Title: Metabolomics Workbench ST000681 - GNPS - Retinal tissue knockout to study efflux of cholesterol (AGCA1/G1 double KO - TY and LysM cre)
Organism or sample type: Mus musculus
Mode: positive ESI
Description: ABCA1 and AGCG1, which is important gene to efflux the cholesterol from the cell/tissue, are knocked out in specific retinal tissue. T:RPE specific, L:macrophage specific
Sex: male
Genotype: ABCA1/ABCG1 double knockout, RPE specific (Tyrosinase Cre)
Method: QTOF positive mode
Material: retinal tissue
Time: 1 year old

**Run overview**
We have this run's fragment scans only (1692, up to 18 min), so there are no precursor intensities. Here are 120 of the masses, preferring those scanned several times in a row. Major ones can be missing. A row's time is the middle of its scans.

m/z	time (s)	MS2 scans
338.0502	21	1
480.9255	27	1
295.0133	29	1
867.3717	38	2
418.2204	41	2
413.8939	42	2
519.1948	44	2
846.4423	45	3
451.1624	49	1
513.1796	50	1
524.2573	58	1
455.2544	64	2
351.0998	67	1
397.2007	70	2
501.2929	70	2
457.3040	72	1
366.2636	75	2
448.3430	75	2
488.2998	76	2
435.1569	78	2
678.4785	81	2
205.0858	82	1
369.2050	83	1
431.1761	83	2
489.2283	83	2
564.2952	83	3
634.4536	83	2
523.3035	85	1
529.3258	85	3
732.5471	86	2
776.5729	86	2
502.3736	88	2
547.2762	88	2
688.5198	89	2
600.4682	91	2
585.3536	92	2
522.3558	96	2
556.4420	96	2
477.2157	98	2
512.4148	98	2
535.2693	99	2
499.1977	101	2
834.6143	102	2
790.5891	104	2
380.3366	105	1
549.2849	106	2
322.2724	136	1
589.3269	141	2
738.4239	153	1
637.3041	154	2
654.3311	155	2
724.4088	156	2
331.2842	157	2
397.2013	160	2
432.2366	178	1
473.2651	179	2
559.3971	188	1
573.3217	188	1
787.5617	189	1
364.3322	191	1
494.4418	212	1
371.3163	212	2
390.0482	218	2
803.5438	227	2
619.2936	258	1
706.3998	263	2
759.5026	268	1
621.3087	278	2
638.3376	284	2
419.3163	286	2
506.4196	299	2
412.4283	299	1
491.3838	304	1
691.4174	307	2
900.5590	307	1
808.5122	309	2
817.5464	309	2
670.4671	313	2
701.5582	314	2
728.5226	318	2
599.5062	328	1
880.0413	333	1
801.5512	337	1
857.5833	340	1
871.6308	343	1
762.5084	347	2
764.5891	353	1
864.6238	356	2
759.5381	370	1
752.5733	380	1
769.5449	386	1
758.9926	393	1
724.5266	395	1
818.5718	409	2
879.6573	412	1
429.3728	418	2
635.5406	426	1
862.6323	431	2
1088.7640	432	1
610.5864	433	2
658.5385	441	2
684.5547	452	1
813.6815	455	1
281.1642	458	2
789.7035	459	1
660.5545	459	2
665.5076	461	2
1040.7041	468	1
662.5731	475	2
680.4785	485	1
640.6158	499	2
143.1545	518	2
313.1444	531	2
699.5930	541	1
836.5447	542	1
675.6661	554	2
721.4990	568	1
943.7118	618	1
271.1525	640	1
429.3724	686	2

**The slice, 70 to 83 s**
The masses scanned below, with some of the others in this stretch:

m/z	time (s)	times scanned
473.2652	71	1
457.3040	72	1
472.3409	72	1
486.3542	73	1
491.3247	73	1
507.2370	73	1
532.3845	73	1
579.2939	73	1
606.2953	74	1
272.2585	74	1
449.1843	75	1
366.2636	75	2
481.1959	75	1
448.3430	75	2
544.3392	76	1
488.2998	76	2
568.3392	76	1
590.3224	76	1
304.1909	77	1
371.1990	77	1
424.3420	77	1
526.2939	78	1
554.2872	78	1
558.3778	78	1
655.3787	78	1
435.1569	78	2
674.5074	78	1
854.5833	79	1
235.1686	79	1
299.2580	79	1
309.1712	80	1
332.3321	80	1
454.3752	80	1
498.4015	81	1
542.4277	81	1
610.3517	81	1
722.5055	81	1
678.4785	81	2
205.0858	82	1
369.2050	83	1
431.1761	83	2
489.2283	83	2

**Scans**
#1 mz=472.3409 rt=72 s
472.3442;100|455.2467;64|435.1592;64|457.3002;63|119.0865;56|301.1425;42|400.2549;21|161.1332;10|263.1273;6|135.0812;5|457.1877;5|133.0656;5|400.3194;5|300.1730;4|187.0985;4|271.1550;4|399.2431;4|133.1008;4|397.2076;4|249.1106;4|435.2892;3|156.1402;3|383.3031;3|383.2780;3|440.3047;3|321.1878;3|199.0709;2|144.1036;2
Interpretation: By mass alone: 161.1332 C12H17+, 119.0865 C9H11+.

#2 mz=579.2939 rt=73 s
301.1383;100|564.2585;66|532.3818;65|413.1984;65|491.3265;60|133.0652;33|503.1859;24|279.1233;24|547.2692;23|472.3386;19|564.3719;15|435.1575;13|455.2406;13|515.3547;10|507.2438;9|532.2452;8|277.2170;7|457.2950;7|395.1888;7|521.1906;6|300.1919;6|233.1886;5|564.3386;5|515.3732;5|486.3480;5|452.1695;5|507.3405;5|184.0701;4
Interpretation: The ion is C32H44NaO8+. Another ion of the same compound would help confirm this. Some main peaks are unassigned, so the spectrum may be mixed.

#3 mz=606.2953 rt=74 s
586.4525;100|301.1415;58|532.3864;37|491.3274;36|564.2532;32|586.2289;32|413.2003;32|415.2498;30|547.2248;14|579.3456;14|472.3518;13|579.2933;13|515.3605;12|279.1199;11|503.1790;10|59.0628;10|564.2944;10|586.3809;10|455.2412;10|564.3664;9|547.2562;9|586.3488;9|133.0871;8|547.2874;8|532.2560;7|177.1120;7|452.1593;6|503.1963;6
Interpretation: Precursor loses C3H6 to 564.2532, C3H9N to 547.2248.

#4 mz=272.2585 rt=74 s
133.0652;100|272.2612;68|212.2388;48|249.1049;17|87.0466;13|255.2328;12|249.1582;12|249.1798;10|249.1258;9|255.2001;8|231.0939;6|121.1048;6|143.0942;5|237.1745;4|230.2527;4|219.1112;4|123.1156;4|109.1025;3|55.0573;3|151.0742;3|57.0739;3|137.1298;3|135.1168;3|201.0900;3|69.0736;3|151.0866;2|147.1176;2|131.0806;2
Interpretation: The ion is C16H34NO2+. A better scan would help confirm this.

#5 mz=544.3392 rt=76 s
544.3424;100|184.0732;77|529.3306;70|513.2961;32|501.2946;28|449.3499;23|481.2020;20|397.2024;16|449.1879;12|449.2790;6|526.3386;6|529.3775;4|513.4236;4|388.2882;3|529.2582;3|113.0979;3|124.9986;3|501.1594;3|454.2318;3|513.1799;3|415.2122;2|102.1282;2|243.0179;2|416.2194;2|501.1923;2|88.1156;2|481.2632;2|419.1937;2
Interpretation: Ion formula probably C28H51NO7P+. Confidence 0.56. Likely class: Glycerophospholipids.
Assigned peaks:
  113.0979 C7H13O+
  184.0732 C5H15NO4P+
  388.2882 C24H38NO3+
  501.2946 C26H46O7P+ (loss of C2H5N)
  513.2961 C27H46O7P+ (loss of CH5N)
  544.3424 precursor

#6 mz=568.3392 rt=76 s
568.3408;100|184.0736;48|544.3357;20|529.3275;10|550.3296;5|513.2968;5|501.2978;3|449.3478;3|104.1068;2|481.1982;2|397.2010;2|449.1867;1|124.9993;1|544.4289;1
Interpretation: [M+H]+ of LPC 22:6, C30H50NO7P (rule-based lipid annotation).
Assigned peaks:
  104.1068 C5H14NO+
  184.0736 C5H15NO4P+
  501.2978 C26H46O7P+ (loss of C4H5N)
  513.2968 C27H46O7P+ (loss of C3H5N)
  529.3275 C28H50O7P+ (loss of C2HN)
  550.3296 C30H49NO6P+ (loss of H2O)
  568.3408 precursor

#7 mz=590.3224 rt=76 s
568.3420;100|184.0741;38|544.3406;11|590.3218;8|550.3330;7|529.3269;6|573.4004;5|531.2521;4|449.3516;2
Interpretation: Elutes with scan 6, and together they fit one molecule, C30H50NO7P, as [M+H]+ there and [M+Na]+ here. So this ion is probably C30H50NNaO7P+.

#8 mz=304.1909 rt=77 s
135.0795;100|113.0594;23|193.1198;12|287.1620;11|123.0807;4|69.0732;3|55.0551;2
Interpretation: Likely formula C18H22O3 ([M+NH4]+, ion C18H26NO3+). Confidence 0.79.
Assigned peaks:
  113.0594 C6H9O2+
  135.0795 C9H11O+
Chance of each structure for C18H22O3 [M+NH4]+:
  4-[2-[4-(2-hydroxypropoxy)phenyl]propan-2-yl]phenol, CC(O)COc1ccc(C(C)(C)c2ccc(O)cc2)cc1 0.12
  none of these 0.88

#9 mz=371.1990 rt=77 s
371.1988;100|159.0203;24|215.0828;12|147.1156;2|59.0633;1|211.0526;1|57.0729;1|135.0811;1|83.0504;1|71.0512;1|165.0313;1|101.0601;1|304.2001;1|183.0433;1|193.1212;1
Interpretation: Likely metal adduct ion. Confidence 0.51.

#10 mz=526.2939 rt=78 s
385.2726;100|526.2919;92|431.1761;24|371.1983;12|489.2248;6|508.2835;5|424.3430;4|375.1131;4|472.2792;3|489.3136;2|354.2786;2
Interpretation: [M+H]+ of LPE 22:6, C27H44NO7P (rule-based lipid annotation). The chain is known only by its carbons and double bonds.
Assigned peaks:
  371.1983 C19H32O5P+
  508.2835 C27H43NO6P+ (loss of H2O)
  526.2919 precursor

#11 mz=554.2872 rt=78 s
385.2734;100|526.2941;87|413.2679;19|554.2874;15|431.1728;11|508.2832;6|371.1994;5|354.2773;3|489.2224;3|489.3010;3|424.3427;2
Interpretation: Tentative formulas, best first: C26H46NNaO8P+ 0.34; C30H40N3O7+ 0.26; C27H44N3O7S+ 0.12. Precursor loses CO to 526.2941, C2H8NO4P to 413.2679.

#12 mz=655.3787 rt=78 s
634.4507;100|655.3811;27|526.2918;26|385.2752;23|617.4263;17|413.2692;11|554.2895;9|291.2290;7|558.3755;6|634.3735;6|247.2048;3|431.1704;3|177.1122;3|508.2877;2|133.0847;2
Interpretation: Ion formula probably C33H60KO10+. Another ion of the same compound would help confirm this. Some main peaks are unassigned, so the spectrum may be mixed.

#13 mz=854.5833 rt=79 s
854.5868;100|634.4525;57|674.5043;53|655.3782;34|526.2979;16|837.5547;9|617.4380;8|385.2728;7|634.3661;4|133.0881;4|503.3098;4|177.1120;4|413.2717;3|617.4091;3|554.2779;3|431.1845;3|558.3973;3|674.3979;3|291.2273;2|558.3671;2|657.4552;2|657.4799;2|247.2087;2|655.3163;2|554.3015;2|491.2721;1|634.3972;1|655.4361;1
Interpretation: Ion formula probably C43H84NO15+. The call may need more than this one scan. Confidence 0.55.
Assigned peaks:
  177.1120 C8H17O4+
  385.2728 C25H37O3+
  413.2717 C26H37O4+
  503.3098 C22H47O12+
  554.2779 C24H44NO13+
  558.3973 C30H56NO8+
  617.4091 C29H61O13+
  634.3661 C27H56NO15+
  634.4525 C33H64NO10+
  674.3979 C30H60NO15+
  674.5043 C40H68NO7+
  837.5547 C43H81O15+ (loss of NH3)
  854.5868 precursor

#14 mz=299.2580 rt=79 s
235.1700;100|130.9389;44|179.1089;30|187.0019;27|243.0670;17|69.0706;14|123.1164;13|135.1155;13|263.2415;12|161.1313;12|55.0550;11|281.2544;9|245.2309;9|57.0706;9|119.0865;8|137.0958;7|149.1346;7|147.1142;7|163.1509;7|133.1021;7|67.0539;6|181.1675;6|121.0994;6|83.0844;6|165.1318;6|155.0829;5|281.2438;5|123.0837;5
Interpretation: Ion formula probably C18H35O3+. Some main peaks are unassigned, so the spectrum may be mixed.

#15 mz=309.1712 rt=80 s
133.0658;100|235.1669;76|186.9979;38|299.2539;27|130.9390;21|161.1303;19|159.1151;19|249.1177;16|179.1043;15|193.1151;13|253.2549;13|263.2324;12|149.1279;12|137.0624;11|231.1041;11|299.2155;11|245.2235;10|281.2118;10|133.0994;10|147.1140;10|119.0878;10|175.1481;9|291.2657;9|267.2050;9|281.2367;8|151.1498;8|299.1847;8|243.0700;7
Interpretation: Ion formula probably C17H25O5+. The call may need more than this one scan. Some main peaks are unassigned, so the spectrum may be mixed.

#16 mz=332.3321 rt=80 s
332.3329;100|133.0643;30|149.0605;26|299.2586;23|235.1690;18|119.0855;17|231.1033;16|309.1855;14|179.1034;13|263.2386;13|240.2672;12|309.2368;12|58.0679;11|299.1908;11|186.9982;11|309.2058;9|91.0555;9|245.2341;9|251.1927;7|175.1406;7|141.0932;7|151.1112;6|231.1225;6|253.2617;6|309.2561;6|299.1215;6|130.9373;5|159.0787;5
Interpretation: Ion formula probably C23H42N+. A better scan would help confirm this. Some main peaks are unassigned, so the spectrum may be mixed.

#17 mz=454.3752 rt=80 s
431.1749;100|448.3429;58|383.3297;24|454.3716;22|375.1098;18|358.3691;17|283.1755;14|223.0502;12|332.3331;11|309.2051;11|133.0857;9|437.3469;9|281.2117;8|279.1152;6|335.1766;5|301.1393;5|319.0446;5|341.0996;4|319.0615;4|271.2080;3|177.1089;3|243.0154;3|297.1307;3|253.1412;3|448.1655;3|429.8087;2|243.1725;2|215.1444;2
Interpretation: Ion formula probably C23H52NO7+. A better scan would help confirm this. Some main peaks are unassigned, so the spectrum may be mixed.

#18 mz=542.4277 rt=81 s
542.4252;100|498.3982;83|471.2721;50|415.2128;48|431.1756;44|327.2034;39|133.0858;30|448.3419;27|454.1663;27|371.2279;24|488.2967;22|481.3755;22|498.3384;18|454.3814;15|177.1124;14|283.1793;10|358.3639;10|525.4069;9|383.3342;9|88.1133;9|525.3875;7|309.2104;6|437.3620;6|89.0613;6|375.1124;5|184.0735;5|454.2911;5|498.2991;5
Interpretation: Ion formula probably C27H60NO9+. The call may need more than this one scan.

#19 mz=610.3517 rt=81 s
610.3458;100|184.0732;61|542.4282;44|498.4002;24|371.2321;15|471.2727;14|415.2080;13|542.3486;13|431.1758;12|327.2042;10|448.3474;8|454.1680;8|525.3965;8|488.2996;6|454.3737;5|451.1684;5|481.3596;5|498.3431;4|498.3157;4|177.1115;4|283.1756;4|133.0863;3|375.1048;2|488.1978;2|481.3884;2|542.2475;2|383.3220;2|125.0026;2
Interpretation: phosphatidylcholine; PC 24:6; C32H52NO8P; [M+H]+. Sum composition; the individual chains are not resolved.
Assigned peaks:
  184.0732 C5H15NO4P+
  454.1680 C21H29NO8P+
  498.3157 C30H45NO3P+
  610.3458 precursor

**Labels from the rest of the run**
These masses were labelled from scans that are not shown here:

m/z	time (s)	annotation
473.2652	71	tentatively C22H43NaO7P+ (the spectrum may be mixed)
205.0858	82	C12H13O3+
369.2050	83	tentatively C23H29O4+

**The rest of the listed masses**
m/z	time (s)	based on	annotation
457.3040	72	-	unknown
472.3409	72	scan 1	unknown
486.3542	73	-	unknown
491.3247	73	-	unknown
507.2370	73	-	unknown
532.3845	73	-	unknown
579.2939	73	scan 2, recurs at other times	probably C32H44NaO8+ (the spectrum may be mixed) (perhaps background, or a peak's tail)
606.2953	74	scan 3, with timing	probably [M+K]+ of the molecule that gives 568.3392 (LPC 22:6)
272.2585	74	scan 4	probably C16H34NO2+
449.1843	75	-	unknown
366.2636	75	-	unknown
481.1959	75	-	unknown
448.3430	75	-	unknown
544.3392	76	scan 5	tentatively C28H51NO7P+
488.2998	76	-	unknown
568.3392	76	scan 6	LPC 22:6, C30H50NO7P [M+H]+
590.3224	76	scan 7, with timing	probably [M+Na]+ of the molecule that gives 568.3392 (LPC 22:6)
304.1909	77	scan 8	probably C18H22O3 [M+NH4]+
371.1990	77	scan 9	probably a metal adduct ion
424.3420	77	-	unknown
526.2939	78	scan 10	LPE 22:6, C27H44NO7P [M+H]+
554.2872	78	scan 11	unknown
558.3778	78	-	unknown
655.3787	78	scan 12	tentatively C33H60KO10+ (the spectrum may be mixed)
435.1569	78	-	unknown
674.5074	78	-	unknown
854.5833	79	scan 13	tentatively C43H84NO15+
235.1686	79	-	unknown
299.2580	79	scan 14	tentatively C18H35O3+ (the spectrum may be mixed)
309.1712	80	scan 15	tentatively C17H25O5+ (the spectrum may be mixed)
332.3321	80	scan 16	tentatively C23H42N+ (the spectrum may be mixed)
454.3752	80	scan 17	tentatively C23H52NO7+ (the spectrum may be mixed), in a PEG-type series, so probably a contaminant
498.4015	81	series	probably an ethoxylated polymer, one of a series with steps of C2H4O
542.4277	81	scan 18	tentatively C27H60NO9+, in a PEG-type series, so probably a contaminant
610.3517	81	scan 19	PC 24:6, C32H52NO8P [M+H]+
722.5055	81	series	probably an ethoxylated polymer, one of a series with steps of C2H4O
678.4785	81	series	probably an ethoxylated polymer, one of a series with steps of C2H4O
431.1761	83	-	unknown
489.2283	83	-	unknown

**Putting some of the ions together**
- At 76 s, 3 masses probably come from one molecule, LPC 22:6 (C30H50NO7P): 568.3392 [M+H]+, 590.3224 [M+Na]+ and 606.2953 [M+K]+.